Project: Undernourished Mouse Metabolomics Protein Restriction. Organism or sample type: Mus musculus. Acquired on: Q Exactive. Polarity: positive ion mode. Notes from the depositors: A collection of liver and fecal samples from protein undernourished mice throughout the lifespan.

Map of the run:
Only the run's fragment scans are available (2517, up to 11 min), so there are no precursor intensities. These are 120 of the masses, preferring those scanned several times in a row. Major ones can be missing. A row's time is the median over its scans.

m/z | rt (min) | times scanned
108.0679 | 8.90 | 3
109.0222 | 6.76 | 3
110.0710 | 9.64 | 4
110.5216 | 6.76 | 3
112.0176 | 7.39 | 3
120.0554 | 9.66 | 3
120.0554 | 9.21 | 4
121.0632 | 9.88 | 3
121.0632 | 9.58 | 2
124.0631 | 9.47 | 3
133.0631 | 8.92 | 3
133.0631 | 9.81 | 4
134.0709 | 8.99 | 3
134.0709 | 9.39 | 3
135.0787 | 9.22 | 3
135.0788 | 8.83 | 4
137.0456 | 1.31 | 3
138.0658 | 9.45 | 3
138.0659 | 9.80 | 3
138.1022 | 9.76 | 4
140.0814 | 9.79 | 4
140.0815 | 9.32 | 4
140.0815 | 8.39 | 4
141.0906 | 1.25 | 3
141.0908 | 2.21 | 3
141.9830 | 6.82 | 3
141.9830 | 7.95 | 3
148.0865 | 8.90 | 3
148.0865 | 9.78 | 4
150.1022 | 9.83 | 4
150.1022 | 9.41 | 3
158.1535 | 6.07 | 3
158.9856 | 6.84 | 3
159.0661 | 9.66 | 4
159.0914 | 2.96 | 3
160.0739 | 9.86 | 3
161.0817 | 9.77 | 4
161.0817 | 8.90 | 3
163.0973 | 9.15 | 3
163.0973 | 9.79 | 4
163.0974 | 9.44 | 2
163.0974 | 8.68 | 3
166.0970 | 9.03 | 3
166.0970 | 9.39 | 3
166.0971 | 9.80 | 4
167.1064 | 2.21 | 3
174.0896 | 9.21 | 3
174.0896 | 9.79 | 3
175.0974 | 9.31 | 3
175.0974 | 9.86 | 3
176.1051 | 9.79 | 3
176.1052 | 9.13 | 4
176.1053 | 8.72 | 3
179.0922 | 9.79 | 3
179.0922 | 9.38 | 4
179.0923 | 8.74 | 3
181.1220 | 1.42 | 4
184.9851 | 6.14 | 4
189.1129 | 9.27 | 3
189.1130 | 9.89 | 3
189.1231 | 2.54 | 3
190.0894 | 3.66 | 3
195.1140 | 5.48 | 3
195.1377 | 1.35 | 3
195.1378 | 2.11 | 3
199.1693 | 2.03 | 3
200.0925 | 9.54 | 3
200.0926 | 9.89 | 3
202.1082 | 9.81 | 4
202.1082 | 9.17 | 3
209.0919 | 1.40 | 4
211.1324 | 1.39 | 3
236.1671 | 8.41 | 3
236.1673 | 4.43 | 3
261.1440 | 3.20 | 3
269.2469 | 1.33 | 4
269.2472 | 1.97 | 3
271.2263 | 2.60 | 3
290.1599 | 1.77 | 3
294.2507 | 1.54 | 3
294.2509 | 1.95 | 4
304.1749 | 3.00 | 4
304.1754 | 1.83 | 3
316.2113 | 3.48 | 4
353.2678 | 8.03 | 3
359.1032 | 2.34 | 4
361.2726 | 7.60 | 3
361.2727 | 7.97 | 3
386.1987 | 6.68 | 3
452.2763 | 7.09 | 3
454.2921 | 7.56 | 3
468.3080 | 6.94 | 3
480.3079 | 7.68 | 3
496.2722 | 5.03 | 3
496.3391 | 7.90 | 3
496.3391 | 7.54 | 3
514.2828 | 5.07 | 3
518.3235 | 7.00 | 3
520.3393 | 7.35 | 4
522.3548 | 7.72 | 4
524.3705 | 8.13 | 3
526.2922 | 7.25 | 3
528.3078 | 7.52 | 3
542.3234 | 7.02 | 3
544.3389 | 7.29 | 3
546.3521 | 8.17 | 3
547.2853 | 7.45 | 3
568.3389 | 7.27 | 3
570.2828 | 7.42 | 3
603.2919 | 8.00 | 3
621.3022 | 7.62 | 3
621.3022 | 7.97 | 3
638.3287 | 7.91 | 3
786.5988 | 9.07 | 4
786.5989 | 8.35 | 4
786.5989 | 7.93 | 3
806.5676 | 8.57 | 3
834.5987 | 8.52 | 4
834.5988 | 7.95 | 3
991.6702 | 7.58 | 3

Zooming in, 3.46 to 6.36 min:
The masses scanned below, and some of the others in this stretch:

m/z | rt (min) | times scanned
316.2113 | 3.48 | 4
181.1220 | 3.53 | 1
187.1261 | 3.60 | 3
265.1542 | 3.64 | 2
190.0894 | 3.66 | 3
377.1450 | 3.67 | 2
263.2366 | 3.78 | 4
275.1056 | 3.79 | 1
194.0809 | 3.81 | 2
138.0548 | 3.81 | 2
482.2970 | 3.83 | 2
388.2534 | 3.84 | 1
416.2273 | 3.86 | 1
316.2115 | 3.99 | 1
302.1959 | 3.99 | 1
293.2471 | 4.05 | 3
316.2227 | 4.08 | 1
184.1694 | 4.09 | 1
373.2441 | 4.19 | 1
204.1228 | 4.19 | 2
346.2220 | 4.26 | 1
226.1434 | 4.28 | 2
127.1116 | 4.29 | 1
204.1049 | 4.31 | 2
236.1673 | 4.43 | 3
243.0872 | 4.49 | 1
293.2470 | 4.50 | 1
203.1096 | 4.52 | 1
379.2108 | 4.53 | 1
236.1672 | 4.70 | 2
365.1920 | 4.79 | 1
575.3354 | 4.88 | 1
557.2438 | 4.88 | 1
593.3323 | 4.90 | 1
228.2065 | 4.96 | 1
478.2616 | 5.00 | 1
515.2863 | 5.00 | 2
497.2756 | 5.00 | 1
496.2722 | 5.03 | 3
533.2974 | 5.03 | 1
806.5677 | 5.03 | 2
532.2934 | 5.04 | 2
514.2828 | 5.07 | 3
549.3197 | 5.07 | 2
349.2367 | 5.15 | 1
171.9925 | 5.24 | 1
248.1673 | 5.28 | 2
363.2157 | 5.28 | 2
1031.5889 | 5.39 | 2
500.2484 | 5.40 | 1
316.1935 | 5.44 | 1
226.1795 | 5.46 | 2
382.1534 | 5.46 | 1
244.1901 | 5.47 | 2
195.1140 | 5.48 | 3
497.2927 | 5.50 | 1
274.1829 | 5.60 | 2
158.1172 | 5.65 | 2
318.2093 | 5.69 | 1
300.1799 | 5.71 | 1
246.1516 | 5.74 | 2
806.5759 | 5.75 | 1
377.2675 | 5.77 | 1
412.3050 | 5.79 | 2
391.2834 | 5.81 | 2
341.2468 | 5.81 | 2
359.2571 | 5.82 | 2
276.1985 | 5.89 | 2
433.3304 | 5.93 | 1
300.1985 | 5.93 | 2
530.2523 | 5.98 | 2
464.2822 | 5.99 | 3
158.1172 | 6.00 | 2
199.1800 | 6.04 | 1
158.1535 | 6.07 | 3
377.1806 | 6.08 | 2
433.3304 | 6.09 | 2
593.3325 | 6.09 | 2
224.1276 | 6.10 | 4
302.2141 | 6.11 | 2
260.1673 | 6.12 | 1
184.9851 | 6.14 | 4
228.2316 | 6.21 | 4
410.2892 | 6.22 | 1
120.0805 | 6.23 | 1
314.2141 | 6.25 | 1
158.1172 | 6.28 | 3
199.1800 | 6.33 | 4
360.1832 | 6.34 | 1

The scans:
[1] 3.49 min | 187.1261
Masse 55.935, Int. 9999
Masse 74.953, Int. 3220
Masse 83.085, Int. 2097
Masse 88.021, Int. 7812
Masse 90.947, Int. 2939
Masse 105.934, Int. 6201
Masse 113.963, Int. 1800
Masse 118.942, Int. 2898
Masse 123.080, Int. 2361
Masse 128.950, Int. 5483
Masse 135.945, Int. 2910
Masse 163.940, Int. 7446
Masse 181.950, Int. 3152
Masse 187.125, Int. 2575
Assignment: Reads as inorganic or metal-containing ion. This scan alone may not settle the call.

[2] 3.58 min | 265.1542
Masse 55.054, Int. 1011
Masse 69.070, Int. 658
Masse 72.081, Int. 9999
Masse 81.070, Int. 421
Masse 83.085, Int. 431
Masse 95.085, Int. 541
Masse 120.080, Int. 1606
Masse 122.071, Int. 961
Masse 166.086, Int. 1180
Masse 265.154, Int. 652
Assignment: Likely Valylphenylalanine, CC(C)C(N)C(=O)NC(Cc1ccccc1)C(=O)O or a close isomer (C14H20N2O3, [M+H]+).
Peaks: 55.054 = C4H7+ | 69.070 = C5H9+ (C9H12N2O3 lost) | 72.081 = C4H10N+ (C10H11NO3 lost) | 81.070 = C6H9+ (C8H12N2O3 lost) | 83.085 = C6H11+ (C8H10N2O3 lost) | 95.085 = C7H11+ (C7H10N2O3 lost) | 120.080 = C8H10N+ (C6H11NO3 lost) | 166.086 = C9H12NO2+ (C5H9NO lost) | 265.154 = C14H21N2O3+ (precursor)

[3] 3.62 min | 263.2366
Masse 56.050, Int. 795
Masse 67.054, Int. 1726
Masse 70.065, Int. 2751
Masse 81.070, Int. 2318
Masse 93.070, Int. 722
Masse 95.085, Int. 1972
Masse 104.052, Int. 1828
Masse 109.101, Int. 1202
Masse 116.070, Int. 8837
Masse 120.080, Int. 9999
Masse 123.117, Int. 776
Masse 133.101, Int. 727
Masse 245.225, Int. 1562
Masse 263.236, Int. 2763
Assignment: Neutral losses: H2O to 245.225. By mass alone: 133.101 C10H13+, 123.117 C9H15+, 109.101 C8H13+, 95.085 C7H11+, 93.070 C7H9+, 81.070 C6H9+, 67.054 C5H7+, 56.050 C3H6N+. Formula: undetermined. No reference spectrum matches.

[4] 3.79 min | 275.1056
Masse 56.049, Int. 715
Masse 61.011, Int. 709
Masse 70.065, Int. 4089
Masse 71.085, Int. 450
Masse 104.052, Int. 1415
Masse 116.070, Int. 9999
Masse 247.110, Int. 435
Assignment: Likely formula C11H18N2O4S ([M+H]+, ion C11H19N2O4S+).
Candidates for C11H18N2O4S [M+H]+, with the chance of each: CSCCC(NC=O)C(=O)N1CCCC1C(=O)O (in silico): 23% | other: 77%
Peaks: 56.049 = C3H6N+ | 61.011 = C2H5S+ | 70.065 = C4H8N+ | 71.085 = C5H11+ | 104.052 = C4H10NS+ (C7H9NO4 lost) | 116.070 = C5H10NO2+ (C6H9NO2S lost) | 247.110 = C10H19N2O3S+ (CO lost)

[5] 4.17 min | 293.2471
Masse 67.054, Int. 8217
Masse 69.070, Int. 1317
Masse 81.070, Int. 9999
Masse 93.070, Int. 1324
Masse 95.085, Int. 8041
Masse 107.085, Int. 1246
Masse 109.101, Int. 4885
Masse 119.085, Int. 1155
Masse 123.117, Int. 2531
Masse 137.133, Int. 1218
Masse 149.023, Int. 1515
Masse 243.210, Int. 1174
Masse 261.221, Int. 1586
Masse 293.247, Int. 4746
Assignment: A weak lead: FA 18:3 methyl ester, C19H32O2, [M+H]+.
Peaks: 67.054 = C5H7+ | 69.070 = C5H9+ | 81.070 = C6H9+ | 93.070 = C7H9+ | 95.085 = C7H11+ (C12H22O2 lost) | 107.085 = C8H11+ (C11H22O2 lost) | 109.101 = C8H13+ (C11H20O2 lost) | 119.085 = C9H11+ (C10H22O2 lost) | 123.117 = C9H15+ (C10H18O2 lost) | 137.133 = C10H17+ (C9H16O2 lost) | 243.210 = C18H27+ | 261.221 = C18H29O+ (CH4O lost) | 293.247 = C19H33O2+ (precursor)

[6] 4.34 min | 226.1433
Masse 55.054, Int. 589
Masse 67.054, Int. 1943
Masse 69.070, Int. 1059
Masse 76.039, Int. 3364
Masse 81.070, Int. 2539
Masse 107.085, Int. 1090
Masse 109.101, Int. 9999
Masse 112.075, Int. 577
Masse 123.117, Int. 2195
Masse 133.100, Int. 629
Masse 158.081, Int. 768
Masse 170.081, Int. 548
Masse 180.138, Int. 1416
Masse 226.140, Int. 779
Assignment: Composition C12H20NO3+; not identified further.
Peaks: 55.054 = C4H7+ (C8H13NO3 lost) | 67.054 = C5H7+ (C7H13NO3 lost) | 69.070 = C5H9+ (C7H11NO3 lost) | 76.039 = C2H6NO2+ (C10H14O lost) | 81.070 = C6H9+ (C6H11NO3 lost) | 107.085 = C8H11+ (C4H9NO3 lost) | 109.101 = C8H13+ (C4H7NO3 lost) | 112.075 = C6H10NO+ (C6H10O2 lost) | 123.117 = C9H15+ (C3H5NO3 lost) | 133.100 = C10H13+ (C2H7NO3 lost) | 158.081 = C7H12NO3+ (C5H8 lost) | 170.081 = C8H12NO3+ (C4H8 lost) | 180.138 = C11H18NO+ (CH2O2 lost)

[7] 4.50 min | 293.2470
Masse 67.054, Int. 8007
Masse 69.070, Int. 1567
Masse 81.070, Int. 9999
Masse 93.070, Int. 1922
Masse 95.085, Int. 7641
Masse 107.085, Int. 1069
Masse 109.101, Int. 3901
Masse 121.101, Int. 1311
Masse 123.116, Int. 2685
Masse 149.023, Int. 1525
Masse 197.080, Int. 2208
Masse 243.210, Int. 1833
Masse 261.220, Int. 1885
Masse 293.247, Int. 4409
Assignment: Probably FA 18:3 methyl ester, C19H32O2, as [M+H]+.
Peaks: 67.054 = C5H7+ | 69.070 = C5H9+ | 81.070 = C6H9+ | 93.070 = C7H9+ | 95.085 = C7H11+ (C12H22O2 lost) | 107.085 = C8H11+ (C11H22O2 lost) | 109.101 = C8H13+ (C11H20O2 lost) | 121.101 = C9H13+ (C10H20O2 lost) | 123.116 = C9H15+ (C10H18O2 lost) | 243.210 = C18H27+ | 261.220 = C18H29O+ (CH4O lost) | 293.247 = C19H33O2+ (precursor)

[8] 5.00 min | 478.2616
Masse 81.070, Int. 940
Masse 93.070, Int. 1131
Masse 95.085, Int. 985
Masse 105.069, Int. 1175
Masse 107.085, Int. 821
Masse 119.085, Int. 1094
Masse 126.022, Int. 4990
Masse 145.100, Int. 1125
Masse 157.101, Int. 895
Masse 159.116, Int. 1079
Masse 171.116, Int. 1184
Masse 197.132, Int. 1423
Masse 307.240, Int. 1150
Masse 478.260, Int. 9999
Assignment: Level 3: related to the [M+H-H2O]+ ion of (((3a,23R)-3,23-dihydroxy-24-oxocholan-24-yl)amino)ethanesulfonic acid, CC(CC(O)C(=O)NCCS(=O)(=O)O)C1CCC2C3CCC4CC(O)CCC4(C)C3CCC12C, with -H4 (-4.0313 Da). That gives C26H40NO5S+. The formula is firmer than the structure.
Peaks: 81.070 = C6H9+ | 93.070 = C7H9+ | 95.085 = C7H11+ | 105.069 = C8H9+ | 107.085 = C8H11+ | 119.085 = C9H11+ | 126.022 = C2H8NO3S+ | 145.100 = C11H13+ | 157.101 = C12H13+ | 159.116 = C12H15+ | 171.116 = C13H15+ | 197.132 = C15H17+ | 307.240 = C23H31+ (C3H9NO5S lost) | 478.260 = C26H40NO5S+ (precursor)

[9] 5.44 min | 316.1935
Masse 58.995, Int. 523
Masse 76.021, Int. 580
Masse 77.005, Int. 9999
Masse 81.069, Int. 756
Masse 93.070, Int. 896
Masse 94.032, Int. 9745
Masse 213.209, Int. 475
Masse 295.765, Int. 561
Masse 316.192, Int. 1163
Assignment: Composition C16H30NO3S+; not identified further.
Peaks: 58.995 = C2H3S+ | 76.021 = C2H6NS+ | 77.005 = C2H5OS+ | 81.069 = C6H9+ | 93.070 = C7H9+ | 94.032 = C2H8NOS+ | 316.192 = C16H30NO3S+ (precursor)

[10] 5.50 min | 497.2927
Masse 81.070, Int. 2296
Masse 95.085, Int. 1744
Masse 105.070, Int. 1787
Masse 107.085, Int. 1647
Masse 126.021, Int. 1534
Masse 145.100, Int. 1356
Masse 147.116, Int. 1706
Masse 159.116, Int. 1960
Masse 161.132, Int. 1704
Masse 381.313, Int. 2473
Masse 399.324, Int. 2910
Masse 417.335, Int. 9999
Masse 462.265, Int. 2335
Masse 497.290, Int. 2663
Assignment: Composition C27H45O6S+; not identified further. Likely class: Steroids and steroid derivatives.
Peaks: 81.070 = C6H9+ | 95.085 = C7H11+ | 105.070 = C8H9+ | 107.085 = C8H11+ | 145.100 = C11H13+ | 147.116 = C11H15+ | 159.116 = C12H15+ | 161.132 = C12H17+ | 399.324 = C27H43O2+ (H2O4S lost) | 417.335 = C27H45O3+ (SO3 lost) | 497.290 = C27H45O6S+ (precursor)

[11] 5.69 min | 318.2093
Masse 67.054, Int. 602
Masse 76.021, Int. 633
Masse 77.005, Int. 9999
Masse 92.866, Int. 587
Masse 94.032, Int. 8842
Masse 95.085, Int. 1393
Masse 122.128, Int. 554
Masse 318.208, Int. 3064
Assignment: Composition C16H32NO3S+; not identified further.
Peaks: 67.054 = C5H7+ | 76.021 = C2H6NS+ | 77.005 = C2H5OS+ | 94.032 = C2H8NOS+ | 95.085 = C7H11+ | 318.208 = C16H32NO3S+ (precursor)

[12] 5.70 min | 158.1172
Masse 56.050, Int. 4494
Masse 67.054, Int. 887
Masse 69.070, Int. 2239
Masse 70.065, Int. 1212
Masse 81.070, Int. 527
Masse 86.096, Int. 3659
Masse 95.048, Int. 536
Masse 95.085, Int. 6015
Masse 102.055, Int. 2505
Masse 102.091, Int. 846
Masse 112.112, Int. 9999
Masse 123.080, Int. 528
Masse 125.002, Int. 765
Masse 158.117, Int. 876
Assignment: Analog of 1-Aminocyclohexanecarboxylic acid (NC1(C(=O)O)CCCCC1); mass difference +14.0157, +CH2. Likely C8H15NO2, observed as [M+H]+. Treat the relationship as a lead only.
Peaks: 56.050 = C3H6N+ (C5H10O2 lost) | 67.054 = C5H7+ (C3H9NO2 lost) | 69.070 = C5H9+ (C3H7NO2 lost) | 70.065 = C4H8N+ (C4H8O2 lost) | 81.070 = C6H9+ (C2H7NO2 lost) | 95.048 = C6H7O+ | 95.085 = C7H11+ (CH5NO2 lost) | 112.112 = C7H14N+ (CH2O2 lost) | 123.080 = C8H11O+ (H2O + NH3 lost) | 158.117 = C8H16NO2+ (precursor)

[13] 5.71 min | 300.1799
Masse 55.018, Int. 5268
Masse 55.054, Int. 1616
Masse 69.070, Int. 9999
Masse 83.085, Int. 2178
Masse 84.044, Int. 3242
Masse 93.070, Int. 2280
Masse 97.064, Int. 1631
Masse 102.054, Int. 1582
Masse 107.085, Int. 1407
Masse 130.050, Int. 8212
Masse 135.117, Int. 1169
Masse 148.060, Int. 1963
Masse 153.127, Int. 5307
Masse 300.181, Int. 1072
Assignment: Composition C15H26NO5+; not identified further.
Peaks: 55.018 = C3H3O+ | 55.054 = C4H7+ | 69.070 = C5H9+ | 83.085 = C6H11+ | 84.044 = C4H6NO+ | 93.070 = C7H9+ | 97.064 = C6H9O+ | 102.054 = C4H8NO2+ (C11H18O3 lost) | 107.085 = C8H11+ (C7H15NO5 lost) | 130.050 = C5H8NO3+ (C10H18O2 lost) | 135.117 = C10H15+ (C5H11NO5 lost) | 148.060 = C5H10NO4+ (C10H16O lost) | 153.127 = C10H17O+ (C5H9NO4 lost) | 300.181 = C15H26NO5+ (precursor)

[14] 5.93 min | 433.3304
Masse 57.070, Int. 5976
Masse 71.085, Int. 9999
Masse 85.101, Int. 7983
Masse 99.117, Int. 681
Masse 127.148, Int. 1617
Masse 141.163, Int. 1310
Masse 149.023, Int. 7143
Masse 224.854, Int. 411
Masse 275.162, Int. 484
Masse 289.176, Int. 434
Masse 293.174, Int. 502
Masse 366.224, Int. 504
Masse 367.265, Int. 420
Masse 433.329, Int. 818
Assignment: Composition C27H45O4+; not identified further.
Peaks: 57.070 = C4H9+ | 71.085 = C5H11+ | 85.101 = C6H13+ | 99.117 = C7H15+ | 127.148 = C9H19+ | 141.163 = C10H21+ | 149.023 = C8H5O3+ | 275.162 = C17H23O3+ (C10H22O lost) | 293.174 = C17H25O4+ (C10H20 lost) | 433.329 = C27H45O4+ (precursor)

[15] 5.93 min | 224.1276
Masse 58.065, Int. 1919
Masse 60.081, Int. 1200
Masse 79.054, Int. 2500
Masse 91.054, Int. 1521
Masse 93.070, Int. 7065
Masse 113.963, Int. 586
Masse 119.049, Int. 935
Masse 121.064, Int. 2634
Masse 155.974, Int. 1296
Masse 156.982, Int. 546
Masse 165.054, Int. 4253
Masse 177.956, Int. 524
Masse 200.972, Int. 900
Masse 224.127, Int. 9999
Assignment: Composition C12H18NO3+; not identified further.
Candidates for C12H18NO3 [M]+, with the chance of each: tyrosine betaine, C[N+](C)(C)C(Cc1ccc(O)cc1)C(=O)O: 10% | C[N+](C)(C)CC(OC(=O)O)c1ccccc1 (in silico): 5% | other: 85%
Peaks: 58.065 = C3H8N+ (C9H10O3 lost) | 60.081 = C3H10N+ (C9H8O3 lost) | 79.054 = C6H7+ (C6H11NO3 lost) | 91.054 = C7H7+ (C5H11NO3 lost) | 93.070 = C7H9+ (C5H9NO3 lost) | 119.049 = C8H7O+ (C4H11NO2 lost) | 121.064 = C8H9O+ (C4H9NO2 lost) | 165.054 = C9H9O3+ (C3H9N lost) | 224.127 = C12H18NO3+ (precursor)

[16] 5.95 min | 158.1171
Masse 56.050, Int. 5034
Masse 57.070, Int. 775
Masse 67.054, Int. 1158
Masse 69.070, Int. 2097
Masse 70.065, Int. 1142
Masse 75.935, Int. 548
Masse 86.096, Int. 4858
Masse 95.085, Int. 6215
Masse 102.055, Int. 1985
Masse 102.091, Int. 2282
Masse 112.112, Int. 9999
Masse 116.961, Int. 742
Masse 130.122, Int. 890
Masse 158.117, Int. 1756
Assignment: Composition C8H16NO2+; not identified further.
Candidates for C8H15NO2 [M+H]+, with the chance of each: 2-aminooct-4-enoic acid, CCCC=CCC(N)C(=O)O: 13% | 2-amino-6-methylhept-5-enoic acid, CC(C)=CCCC(N)C(=O)O: 3% | other: 84%
Peaks: 56.050 = C3H6N+ (C5H10O2 lost) | 57.070 = C4H9+ (C4H7NO2 lost) | 67.054 = C5H7+ (C3H9NO2 lost) | 69.070 = C5H9+ (C3H7NO2 lost) | 70.065 = C4H8N+ (C4H8O2 lost) | 86.096 = C5H12N+ (C3H4O2 lost) | 95.085 = C7H11+ (CH5NO2 lost) | 102.055 = C4H8NO2+ (C4H8 lost) | 102.091 = C5H12NO+ (C3H4O lost) | 112.112 = C7H14N+ (CH2O2 lost) | 130.122 = C7H16NO+ (CO lost) | 158.117 = C8H16NO2+ (precursor)

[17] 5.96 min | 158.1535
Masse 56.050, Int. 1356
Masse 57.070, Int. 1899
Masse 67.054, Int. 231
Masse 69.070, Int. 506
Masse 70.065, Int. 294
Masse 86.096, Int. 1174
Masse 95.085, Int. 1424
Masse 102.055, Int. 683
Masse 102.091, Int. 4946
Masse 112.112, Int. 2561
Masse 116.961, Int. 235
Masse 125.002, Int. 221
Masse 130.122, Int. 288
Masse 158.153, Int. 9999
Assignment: Likely formula C9H19NO ([M+H]+, ion C9H20NO+).
Peaks: 56.050 = C3H6N+ (C6H14O lost) | 57.070 = C4H9+ (C5H11NO lost) | 67.054 = C5H7+ | 69.070 = C5H9+ (C4H11NO lost) | 70.065 = C4H8N+ (C5H12O lost) | 86.096 = C5H12N+ (C4H8O lost) | 95.085 = C7H11+ | 102.091 = C5H12NO+ (C4H8 lost) | 112.112 = C7H14N+ (C2H6O lost) | 130.122 = C7H16NO+ (C2H4 lost) | 158.153 = C9H20NO+ (precursor)

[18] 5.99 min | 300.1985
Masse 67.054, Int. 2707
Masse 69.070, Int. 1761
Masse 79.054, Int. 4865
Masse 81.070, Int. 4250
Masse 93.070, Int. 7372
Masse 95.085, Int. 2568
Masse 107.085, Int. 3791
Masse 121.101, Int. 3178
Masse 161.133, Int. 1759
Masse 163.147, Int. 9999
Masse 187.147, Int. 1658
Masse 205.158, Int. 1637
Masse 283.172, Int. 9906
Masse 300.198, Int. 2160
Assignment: Composition C16H30NO2S+; not identified further.
Peaks: 67.054 = C5H7+ | 69.070 = C5H9+ | 79.054 = C6H7+ | 81.070 = C6H9+ | 93.070 = C7H9+ | 95.085 = C7H11+ | 107.085 = C8H11+ (C8H19NO2S lost) | 121.101 = C9H13+ (C7H17NO2S lost) | 161.133 = C12H17+ | 163.147 = C12H19+ (C4H11NO2S lost) | 187.147 = C14H19+ | 205.158 = C14H21O+ | 283.172 = C16H27O2S+ (NH3 lost) | 300.198 = C16H30NO2S+ (precursor)

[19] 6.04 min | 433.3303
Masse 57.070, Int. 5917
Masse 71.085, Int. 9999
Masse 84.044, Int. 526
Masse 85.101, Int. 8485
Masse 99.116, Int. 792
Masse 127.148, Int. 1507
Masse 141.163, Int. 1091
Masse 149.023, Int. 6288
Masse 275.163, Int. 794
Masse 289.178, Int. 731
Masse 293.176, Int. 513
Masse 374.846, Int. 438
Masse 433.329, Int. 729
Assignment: Composition C27H45O4+; not identified further.
Peaks: 57.070 = C4H9+ | 71.085 = C5H11+ | 85.101 = C6H13+ | 99.116 = C7H15+ | 127.148 = C9H19+ | 141.163 = C10H21+ | 149.023 = C8H5O3+ | 275.163 = C17H23O3+ (C10H22O lost) | 433.329 = C27H45O4+ (precursor)

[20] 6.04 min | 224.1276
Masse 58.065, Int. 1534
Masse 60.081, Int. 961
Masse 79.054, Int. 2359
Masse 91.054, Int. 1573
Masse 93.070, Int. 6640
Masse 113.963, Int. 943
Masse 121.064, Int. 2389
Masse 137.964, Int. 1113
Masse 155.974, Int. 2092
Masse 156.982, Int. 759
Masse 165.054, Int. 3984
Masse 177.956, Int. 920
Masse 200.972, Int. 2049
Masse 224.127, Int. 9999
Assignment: Composition C12H18NO3+; not identified further.
Peaks: 58.065 = C3H8N+ (C9H10O3 lost) | 60.081 = C3H10N+ (C9H8O3 lost) | 79.054 = C6H7+ (C6H11NO3 lost) | 91.054 = C7H7+ (C5H11NO3 lost) | 93.070 = C7H9+ (C5H9NO3 lost) | 121.064 = C8H9O+ (C4H9NO2 lost) | 165.054 = C9H9O3+ (C3H9N lost) | 224.127 = C12H18NO3+ (precursor)

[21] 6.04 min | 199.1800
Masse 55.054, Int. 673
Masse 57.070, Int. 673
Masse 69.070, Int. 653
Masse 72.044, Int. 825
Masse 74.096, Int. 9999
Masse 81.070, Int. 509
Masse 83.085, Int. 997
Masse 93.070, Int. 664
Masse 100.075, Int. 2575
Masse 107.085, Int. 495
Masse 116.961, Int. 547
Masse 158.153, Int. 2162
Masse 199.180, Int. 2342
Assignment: Likely formula C11H22N2O ([M+H]+, ion C11H23N2O+).
Candidates for C11H22N2O [M+H]+, with the chance of each: 3-cyclohexyl-1,1-diethylurea, CCN(CC)C(=O)NC1CCCCC1: 20% | other: 80%
Peaks: 55.054 = C4H7+ (C7H16N2O lost) | 57.070 = C4H9+ (C7H14N2O lost) | 69.070 = C5H9+ (C6H14N2O lost) | 72.044 = C3H6NO+ (C8H17N lost) | 74.096 = C4H12N+ (C7H11NO lost) | 81.070 = C6H9+ (C5H14N2O lost) | 83.085 = C6H11+ (C5H12N2O lost) | 93.070 = C7H9+ | 100.075 = C5H10NO+ (C6H13N lost) | 107.085 = C8H11+ | 158.153 = C9H20NO+ (C2H3N lost) | 199.180 = C11H23N2O+ (precursor)

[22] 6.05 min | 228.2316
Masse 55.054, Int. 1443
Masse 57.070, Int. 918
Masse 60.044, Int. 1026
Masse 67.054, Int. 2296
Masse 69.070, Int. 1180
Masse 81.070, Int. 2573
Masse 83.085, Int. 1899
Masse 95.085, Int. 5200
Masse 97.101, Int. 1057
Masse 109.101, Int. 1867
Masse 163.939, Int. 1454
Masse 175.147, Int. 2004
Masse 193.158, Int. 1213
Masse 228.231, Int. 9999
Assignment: Likely formula C14H29NO ([M+H]+, ion C14H30NO+).
Candidates for C14H29NO [M+H]+, with the chance of each: 2-aminotetradec-3-en-1-ol, CCCCCCCCCCC=CC(N)CO: 27% | other: 73%
Peaks: 55.054 = C4H7+ (C10H23NO lost) | 57.070 = C4H9+ (C10H21NO lost) | 60.044 = C2H6NO+ (C12H24 lost) | 67.054 = C5H7+ | 69.070 = C5H9+ (C9H21NO lost) | 81.070 = C6H9+ | 83.085 = C6H11+ (C8H19NO lost) | 95.085 = C7H11+ | 97.101 = C7H13+ (C7H17NO lost) | 109.101 = C8H13+ | 228.231 = C14H30NO+ (precursor)

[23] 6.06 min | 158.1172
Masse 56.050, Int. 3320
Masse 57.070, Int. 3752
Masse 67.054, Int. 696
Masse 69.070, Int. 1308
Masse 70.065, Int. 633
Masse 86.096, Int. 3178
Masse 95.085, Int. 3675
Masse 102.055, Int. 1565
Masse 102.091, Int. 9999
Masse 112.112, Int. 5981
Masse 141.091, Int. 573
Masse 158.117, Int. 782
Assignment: Likely formula C8H15NO2 ([M+H]+, ion C8H16NO2+).
Peaks: 56.050 = C3H6N+ (C5H10O2 lost) | 57.070 = C4H9+ (C4H7NO2 lost) | 67.054 = C5H7+ (C3H9NO2 lost) | 69.070 = C5H9+ (C3H7NO2 lost) | 70.065 = C4H8N+ (C4H8O2 lost) | 86.096 = C5H12N+ (C3H4O2 lost) | 95.085 = C7H11+ (CH5NO2 lost) | 102.055 = C4H8NO2+ (C4H8 lost) | 102.091 = C5H12NO+ (C3H4O lost) | 112.112 = C7H14N+ (CH2O2 lost) | 141.091 = C8H13O2+ (NH3 lost) | 158.117 = C8H16NO2+ (precursor)

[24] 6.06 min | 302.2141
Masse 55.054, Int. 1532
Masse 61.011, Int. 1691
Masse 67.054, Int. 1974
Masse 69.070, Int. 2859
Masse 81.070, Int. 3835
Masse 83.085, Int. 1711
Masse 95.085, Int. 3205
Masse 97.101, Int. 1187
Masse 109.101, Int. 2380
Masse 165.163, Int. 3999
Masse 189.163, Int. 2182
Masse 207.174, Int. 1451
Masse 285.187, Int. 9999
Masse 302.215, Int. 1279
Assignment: Best ion formula, uncertain: C16H32NO2S+.
Peaks: 55.054 = C4H7+ | 61.011 = C2H5S+ | 67.054 = C5H7+ | 69.070 = C5H9+ | 81.070 = C6H9+ | 83.085 = C6H11+ | 95.085 = C7H11+ | 97.101 = C7H13+ | 109.101 = C8H13+ (C8H19NO2S lost) | 165.163 = C12H21+ (C4H11NO2S lost) | 189.163 = C14H21+ | 207.174 = C14H23O+ | 285.187 = C16H29O2S+ (NH3 lost) | 302.215 = C16H32NO2S+ (precursor)

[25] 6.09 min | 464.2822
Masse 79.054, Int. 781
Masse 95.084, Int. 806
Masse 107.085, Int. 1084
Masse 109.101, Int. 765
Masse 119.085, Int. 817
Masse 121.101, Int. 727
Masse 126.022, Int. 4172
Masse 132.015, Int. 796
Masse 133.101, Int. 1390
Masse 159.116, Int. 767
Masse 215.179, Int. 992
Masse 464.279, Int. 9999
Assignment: Composition C26H42NO4S+; not identified further.
Peaks: 79.054 = C6H7+ | 95.084 = C7H11+ | 107.085 = C8H11+ | 109.101 = C8H13+ | 119.085 = C9H11+ | 121.101 = C9H13+ | 126.022 = C2H8NO3S+ | 133.101 = C10H13+ | 159.116 = C12H15+ | 215.179 = C16H23+ | 464.279 = C26H42NO4S+ (precursor)

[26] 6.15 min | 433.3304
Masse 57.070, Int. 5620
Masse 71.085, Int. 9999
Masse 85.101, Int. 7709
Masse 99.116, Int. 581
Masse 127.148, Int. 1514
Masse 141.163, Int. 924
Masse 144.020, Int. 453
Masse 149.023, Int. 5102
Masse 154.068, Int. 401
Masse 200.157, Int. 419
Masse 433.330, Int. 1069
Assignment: Composition C27H45O4+; not identified further.
Peaks: 57.070 = C4H9+ | 71.085 = C5H11+ | 85.101 = C6H13+ | 99.116 = C7H15+ | 127.148 = C9H19+ | 141.163 = C10H21+ | 149.023 = C8H5O3+ | 433.330 = C27H45O4+ (precursor)

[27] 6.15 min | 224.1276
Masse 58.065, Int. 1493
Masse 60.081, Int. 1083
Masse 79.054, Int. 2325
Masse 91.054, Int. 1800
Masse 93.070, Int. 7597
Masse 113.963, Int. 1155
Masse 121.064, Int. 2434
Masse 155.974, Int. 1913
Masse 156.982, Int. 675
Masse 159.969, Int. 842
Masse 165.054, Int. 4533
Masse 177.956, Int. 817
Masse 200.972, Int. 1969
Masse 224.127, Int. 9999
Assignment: Composition C12H18NO3+; not identified further.
Peaks: 58.065 = C3H8N+ (C9H10O3 lost) | 60.081 = C3H10N+ (C9H8O3 lost) | 79.054 = C6H7+ (C6H11NO3 lost) | 91.054 = C7H7+ (C5H11NO3 lost) | 93.070 = C7H9+ (C5H9NO3 lost) | 121.064 = C8H9O+ (C4H9NO2 lost) | 165.054 = C9H9O3+ (C3H9N lost) | 224.127 = C12H18NO3+ (precursor)

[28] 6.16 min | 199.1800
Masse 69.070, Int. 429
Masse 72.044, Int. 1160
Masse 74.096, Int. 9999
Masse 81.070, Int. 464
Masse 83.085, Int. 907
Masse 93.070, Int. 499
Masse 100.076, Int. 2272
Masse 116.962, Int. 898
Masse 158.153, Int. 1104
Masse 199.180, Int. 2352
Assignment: Likely formula C11H22N2O ([M+H]+, ion C11H23N2O+). Likely class: Organic carbonic acids and derivatives.
Candidates for C11H22N2O [M+H]+, with the chance of each: 3-cyclohexyl-1,1-diethylurea, CCN(CC)C(=O)NC1CCCCC1: 20% | other: 80%
Peaks: 69.070 = C5H9+ (C6H14N2O lost) | 72.044 = C3H6NO+ (C8H17N lost) | 74.096 = C4H12N+ (C7H11NO lost) | 81.070 = C6H9+ (C5H14N2O lost) | 83.085 = C6H11+ (C5H12N2O lost) | 93.070 = C7H9+ | 100.076 = C5H10NO+ (C6H13N lost) | 158.153 = C9H20NO+ (C2H3N lost) | 199.180 = C11H23N2O+ (precursor)

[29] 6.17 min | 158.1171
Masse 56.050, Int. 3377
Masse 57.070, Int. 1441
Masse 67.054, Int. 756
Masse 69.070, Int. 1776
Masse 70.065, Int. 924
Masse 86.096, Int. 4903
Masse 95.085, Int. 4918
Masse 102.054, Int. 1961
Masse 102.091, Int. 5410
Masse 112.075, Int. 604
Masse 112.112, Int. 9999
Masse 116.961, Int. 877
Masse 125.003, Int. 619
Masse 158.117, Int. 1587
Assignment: Composition C8H16NO2+; not identified further.
Candidates for C8H15NO2 [M+H]+, with the chance of each: 2-aminooct-4-enoic acid, CCCC=CCC(N)C(=O)O: 12% | 2-amino-6-methylhept-5-enoic acid, CC(C)=CCCC(N)C(=O)O: 3% | other: 85%
Peaks: 56.050 = C3H6N+ (C5H10O2 lost) | 57.070 = C4H9+ (C4H7NO2 lost) | 67.054 = C5H7+ (C3H9NO2 lost) | 69.070 = C5H9+ (C3H7NO2 lost) | 70.065 = C4H8N+ (C4H8O2 lost) | 86.096 = C5H12N+ (C3H4O2 lost) | 95.085 = C7H11+ (CH5NO2 lost) | 102.054 = C4H8NO2+ (C4H8 lost) | 102.091 = C5H12NO+ (C3H4O lost) | 112.075 = C6H10NO+ (C2H6O lost) | 112.112 = C7H14N+ (CH2O2 lost) | 158.117 = C8H16NO2+ (precursor)

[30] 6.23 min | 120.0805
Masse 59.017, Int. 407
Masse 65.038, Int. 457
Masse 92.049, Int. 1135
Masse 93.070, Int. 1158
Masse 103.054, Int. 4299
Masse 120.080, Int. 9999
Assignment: Composition C8H10N+; not identified further.
Peaks: 65.038 = C5H5+ (C3H5N lost) | 92.049 = C6H6N+ (C2H4 lost) | 93.070 = C7H9+ (HCN lost) | 103.054 = C8H7+ (NH3 lost) | 120.080 = C8H10N+ (precursor)

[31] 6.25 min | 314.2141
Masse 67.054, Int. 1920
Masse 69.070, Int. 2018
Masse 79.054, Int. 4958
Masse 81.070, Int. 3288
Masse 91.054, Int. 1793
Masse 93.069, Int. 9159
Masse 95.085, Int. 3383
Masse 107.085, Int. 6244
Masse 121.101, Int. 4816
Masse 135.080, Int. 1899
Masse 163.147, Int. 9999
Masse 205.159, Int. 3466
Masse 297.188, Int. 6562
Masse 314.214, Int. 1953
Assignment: Best ion formula, uncertain: C17H32NO2S+.
Peaks: 67.054 = C5H7+ | 69.070 = C5H9+ | 79.054 = C6H7+ | 81.070 = C6H9+ | 91.054 = C7H7+ | 93.069 = C7H9+ | 95.085 = C7H11+ | 107.085 = C8H11+ | 121.101 = C9H13+ (C8H19NO2S lost) | 135.080 = C9H11O+ | 163.147 = C12H19+ (C5H13NO2S lost) | 205.159 = C14H21O+ | 297.188 = C17H29O2S+ (NH3 lost) | 314.214 = C17H32NO2S+ (precursor)

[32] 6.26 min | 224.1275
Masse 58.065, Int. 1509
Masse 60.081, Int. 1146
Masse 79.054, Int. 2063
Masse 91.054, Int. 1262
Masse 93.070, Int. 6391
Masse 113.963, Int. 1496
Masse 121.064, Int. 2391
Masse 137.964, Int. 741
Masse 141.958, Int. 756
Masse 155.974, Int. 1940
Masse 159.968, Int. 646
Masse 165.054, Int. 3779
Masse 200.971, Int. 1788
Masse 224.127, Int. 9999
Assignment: Composition C12H18NO3+; not identified further.
Peaks: 58.065 = C3H8N+ (C9H10O3 lost) | 60.081 = C3H10N+ (C9H8O3 lost) | 79.054 = C6H7+ (C6H11NO3 lost) | 91.054 = C7H7+ (C5H11NO3 lost) | 93.070 = C7H9+ (C5H9NO3 lost) | 121.064 = C8H9O+ (C4H9NO2 lost) | 165.054 = C9H9O3+ (C3H9N lost) | 224.127 = C12H18NO3+ (precursor)

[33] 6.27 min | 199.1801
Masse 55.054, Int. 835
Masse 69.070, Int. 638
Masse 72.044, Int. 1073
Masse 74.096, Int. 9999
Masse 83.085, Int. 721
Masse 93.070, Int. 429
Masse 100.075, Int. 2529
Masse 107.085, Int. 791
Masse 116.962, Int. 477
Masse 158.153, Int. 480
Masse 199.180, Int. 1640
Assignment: Likely formula C11H22N2O ([M+H]+, ion C11H23N2O+). Likely class: Organic carbonic acids and derivatives.
Candidates for C11H22N2O [M+H]+, with the chance of each: 3-cyclohexyl-1,1-diethylurea, CCN(CC)C(=O)NC1CCCCC1: 20% | other: 80%
Peaks: 55.054 = C4H7+ (C7H16N2O lost) | 69.070 = C5H9+ (C6H14N2O lost) | 72.044 = C3H6NO+ (C8H17N lost) | 74.096 = C4H12N+ (C7H11NO lost) | 83.085 = C6H11+ (C5H12N2O lost) | 93.070 = C7H9+ | 100.075 = C5H10NO+ (C6H13N lost) | 107.085 = C8H11+ | 158.153 = C9H20NO+ (C2H3N lost) | 199.180 = C11H23N2O+ (precursor)

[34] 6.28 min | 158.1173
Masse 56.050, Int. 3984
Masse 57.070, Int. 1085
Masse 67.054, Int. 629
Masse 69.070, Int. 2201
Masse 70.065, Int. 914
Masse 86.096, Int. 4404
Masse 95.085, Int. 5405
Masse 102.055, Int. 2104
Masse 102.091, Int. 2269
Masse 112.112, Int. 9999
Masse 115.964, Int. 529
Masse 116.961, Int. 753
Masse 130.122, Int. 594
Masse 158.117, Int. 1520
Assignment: Composition C8H16NO2+; not identified further.
Candidates for C8H15NO2 [M+H]+, with the chance of each: 2-aminooct-4-enoic acid, CCCC=CCC(N)C(=O)O: 12% | 2-amino-6-methylhept-5-enoic acid, CC(C)=CCCC(N)C(=O)O: 3% | other: 85%
Peaks: 56.050 = C3H6N+ (C5H10O2 lost) | 57.070 = C4H9+ (C4H7NO2 lost) | 67.054 = C5H7+ (C3H9NO2 lost) | 69.070 = C5H9+ (C3H7NO2 lost) | 70.065 = C4H8N+ (C4H8O2 lost) | 86.096 = C5H12N+ (C3H4O2 lost) | 95.085 = C7H11+ (CH5NO2 lost) | 102.055 = C4H8NO2+ (C4H8 lost) | 102.091 = C5H12NO+ (C3H4O lost) | 112.112 = C7H14N+ (CH2O2 lost) | 130.122 = C7H16NO+ (CO lost) | 158.117 = C8H16NO2+ (precursor)

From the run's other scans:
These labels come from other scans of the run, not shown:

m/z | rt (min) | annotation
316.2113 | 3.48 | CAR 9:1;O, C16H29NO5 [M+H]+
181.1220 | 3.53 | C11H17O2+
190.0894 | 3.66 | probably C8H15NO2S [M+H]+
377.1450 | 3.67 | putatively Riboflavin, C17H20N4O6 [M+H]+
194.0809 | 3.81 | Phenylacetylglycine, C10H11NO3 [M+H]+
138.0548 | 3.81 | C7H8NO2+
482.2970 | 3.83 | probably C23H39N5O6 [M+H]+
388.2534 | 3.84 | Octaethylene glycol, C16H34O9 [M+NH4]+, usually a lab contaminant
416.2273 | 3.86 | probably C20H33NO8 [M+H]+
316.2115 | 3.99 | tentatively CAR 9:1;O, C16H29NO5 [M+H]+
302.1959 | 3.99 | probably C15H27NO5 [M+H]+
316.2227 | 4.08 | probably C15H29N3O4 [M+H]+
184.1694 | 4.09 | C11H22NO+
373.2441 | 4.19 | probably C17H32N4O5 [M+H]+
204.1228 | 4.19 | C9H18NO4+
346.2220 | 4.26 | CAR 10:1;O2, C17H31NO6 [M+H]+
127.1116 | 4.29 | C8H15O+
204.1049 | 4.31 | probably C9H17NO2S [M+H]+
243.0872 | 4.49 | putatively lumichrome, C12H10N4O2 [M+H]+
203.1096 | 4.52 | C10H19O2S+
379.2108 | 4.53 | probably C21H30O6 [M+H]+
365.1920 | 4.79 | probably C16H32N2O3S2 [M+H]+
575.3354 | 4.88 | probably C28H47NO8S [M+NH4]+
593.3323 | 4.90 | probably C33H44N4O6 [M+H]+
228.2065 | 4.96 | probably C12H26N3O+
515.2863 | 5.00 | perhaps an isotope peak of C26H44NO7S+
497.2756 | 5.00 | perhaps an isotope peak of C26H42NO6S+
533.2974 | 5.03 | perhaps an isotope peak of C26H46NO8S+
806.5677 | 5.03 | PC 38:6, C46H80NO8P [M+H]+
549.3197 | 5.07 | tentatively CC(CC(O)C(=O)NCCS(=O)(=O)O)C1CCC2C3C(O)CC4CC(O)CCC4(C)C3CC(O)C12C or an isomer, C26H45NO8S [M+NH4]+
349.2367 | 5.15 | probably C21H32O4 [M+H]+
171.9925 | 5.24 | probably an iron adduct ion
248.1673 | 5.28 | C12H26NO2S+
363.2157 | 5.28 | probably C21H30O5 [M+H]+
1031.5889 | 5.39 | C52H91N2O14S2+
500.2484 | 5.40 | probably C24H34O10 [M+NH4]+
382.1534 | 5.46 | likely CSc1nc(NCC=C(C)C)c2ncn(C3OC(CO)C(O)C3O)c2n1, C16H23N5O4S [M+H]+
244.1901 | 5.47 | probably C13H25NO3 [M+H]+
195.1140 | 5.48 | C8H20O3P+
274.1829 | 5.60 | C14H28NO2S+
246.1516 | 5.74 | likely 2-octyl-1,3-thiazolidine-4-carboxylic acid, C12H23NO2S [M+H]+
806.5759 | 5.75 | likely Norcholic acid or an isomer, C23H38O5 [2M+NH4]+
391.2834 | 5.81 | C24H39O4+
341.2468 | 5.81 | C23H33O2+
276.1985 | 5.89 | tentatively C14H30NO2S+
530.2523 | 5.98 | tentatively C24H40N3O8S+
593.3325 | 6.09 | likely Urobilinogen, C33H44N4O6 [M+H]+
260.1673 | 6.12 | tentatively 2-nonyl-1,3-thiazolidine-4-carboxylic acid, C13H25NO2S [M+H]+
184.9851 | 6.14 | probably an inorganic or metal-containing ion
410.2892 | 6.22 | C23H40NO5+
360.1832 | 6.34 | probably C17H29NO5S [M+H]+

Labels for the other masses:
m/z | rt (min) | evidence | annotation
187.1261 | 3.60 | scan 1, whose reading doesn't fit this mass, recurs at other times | not assigned (perhaps background, or a peak's tail)
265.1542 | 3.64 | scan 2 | likely Valylphenylalanine or an isomer, C14H20N2O3 [M+H]+
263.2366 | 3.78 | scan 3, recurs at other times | not assigned (perhaps background, or a peak's tail)
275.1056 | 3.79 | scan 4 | probably C11H18N2O4S [M+H]+
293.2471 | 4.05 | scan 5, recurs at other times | tentatively FA 18:3 methyl ester, C19H32O2 [M+H]+ (perhaps background, or a peak's tail)
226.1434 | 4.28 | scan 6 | C12H20NO3+
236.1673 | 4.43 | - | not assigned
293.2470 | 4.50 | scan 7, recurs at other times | likely FA 18:3 methyl ester, C19H32O2 [M+H]+ (perhaps background, or a peak's tail)
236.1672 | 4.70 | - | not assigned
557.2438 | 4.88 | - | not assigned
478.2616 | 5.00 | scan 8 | C26H40NO5S+
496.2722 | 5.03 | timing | probably [M+H-2H2O]+ of the molecule that gives 549.3197 (C26H45NO8S)
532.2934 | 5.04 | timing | probably [M+H]+ of the molecule that gives 549.3197 (C26H45NO8S)
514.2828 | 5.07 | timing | probably [M+H-H2O]+ of the molecule that gives 549.3197 (C26H45NO8S)
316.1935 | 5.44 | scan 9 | C16H30NO3S+
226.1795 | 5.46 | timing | probably [M+H-H2O]+ of the molecule that gives 244.1901 (C13H25NO3)
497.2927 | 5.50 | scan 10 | C27H45O6S+
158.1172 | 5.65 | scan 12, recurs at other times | probably C8H15NO2 [M+H]+ (perhaps background, or a peak's tail)
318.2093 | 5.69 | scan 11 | C16H32NO3S+
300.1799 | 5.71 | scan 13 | C15H26NO5+
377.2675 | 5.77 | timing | probably [M+H-H2O]+ of the molecule that gives 806.5759 (likely Norcholic acid or an isomer)
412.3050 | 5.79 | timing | probably [M+NH4]+ of the molecule that gives 806.5759 (likely Norcholic acid or an isomer)
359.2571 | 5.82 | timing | probably [M+H-2H2O]+ of the molecule that gives 806.5759 (likely Norcholic acid or an isomer)
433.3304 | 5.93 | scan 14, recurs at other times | C27H45O4+ (perhaps background, or a peak's tail)
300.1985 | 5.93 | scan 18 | C16H30NO2S+
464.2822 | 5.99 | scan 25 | C26H42NO4S+
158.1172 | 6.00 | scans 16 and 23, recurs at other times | probably C8H15NO2 [M+H]+ (perhaps background, or a peak's tail)
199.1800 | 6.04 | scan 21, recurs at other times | probably C11H22N2O [M+H]+ (perhaps background, or a peak's tail)
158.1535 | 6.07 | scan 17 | probably C9H19NO [M+H]+
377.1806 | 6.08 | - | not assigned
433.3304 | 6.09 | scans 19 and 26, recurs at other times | C27H45O4+ (perhaps background, or a peak's tail)
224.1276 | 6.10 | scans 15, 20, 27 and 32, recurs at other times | C12H18NO3+ (perhaps background, or a peak's tail)
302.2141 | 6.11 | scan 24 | tentatively C16H32NO2S+
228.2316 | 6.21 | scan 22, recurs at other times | probably C14H29NO [M+H]+ (perhaps background, or a peak's tail)
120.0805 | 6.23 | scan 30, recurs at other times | C8H10N+ (perhaps background, or a peak's tail)
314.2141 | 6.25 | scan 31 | tentatively C17H32NO2S+
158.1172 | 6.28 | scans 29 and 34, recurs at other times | C8H16NO2+ (perhaps background, or a peak's tail)
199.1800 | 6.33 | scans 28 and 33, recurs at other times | probably C11H22N2O [M+H]+ (perhaps background, or a peak's tail)

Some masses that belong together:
- At 5.07 min, 4 masses probably come from one molecule, tentatively CC(CC(O)C(=O)NCCS(=O)(=O)O)C1CCC2C3C(O)CC4CC(O)CCC4(C)C3CC(O)C12C or an isomer (C26H45NO8S): 549.3197 [M+NH4]+, 532.2934 [M+H]+, 514.2828 [M+H-H2O]+ and 496.2722 [M+H-2H2O]+.
- At 5.47 min, 2 masses probably come from one molecule, C13H25NO3: 244.1901 [M+H]+ and 226.1795 [M+H-H2O]+.
- At 5.75 min, 4 masses probably come from one molecule, likely Norcholic acid or an isomer (C23H38O5): 806.5759 [2M+NH4]+, 412.3050 [M+NH4]+, 377.2675 [M+H-H2O]+ and 359.2571 [M+H-2H2O]+.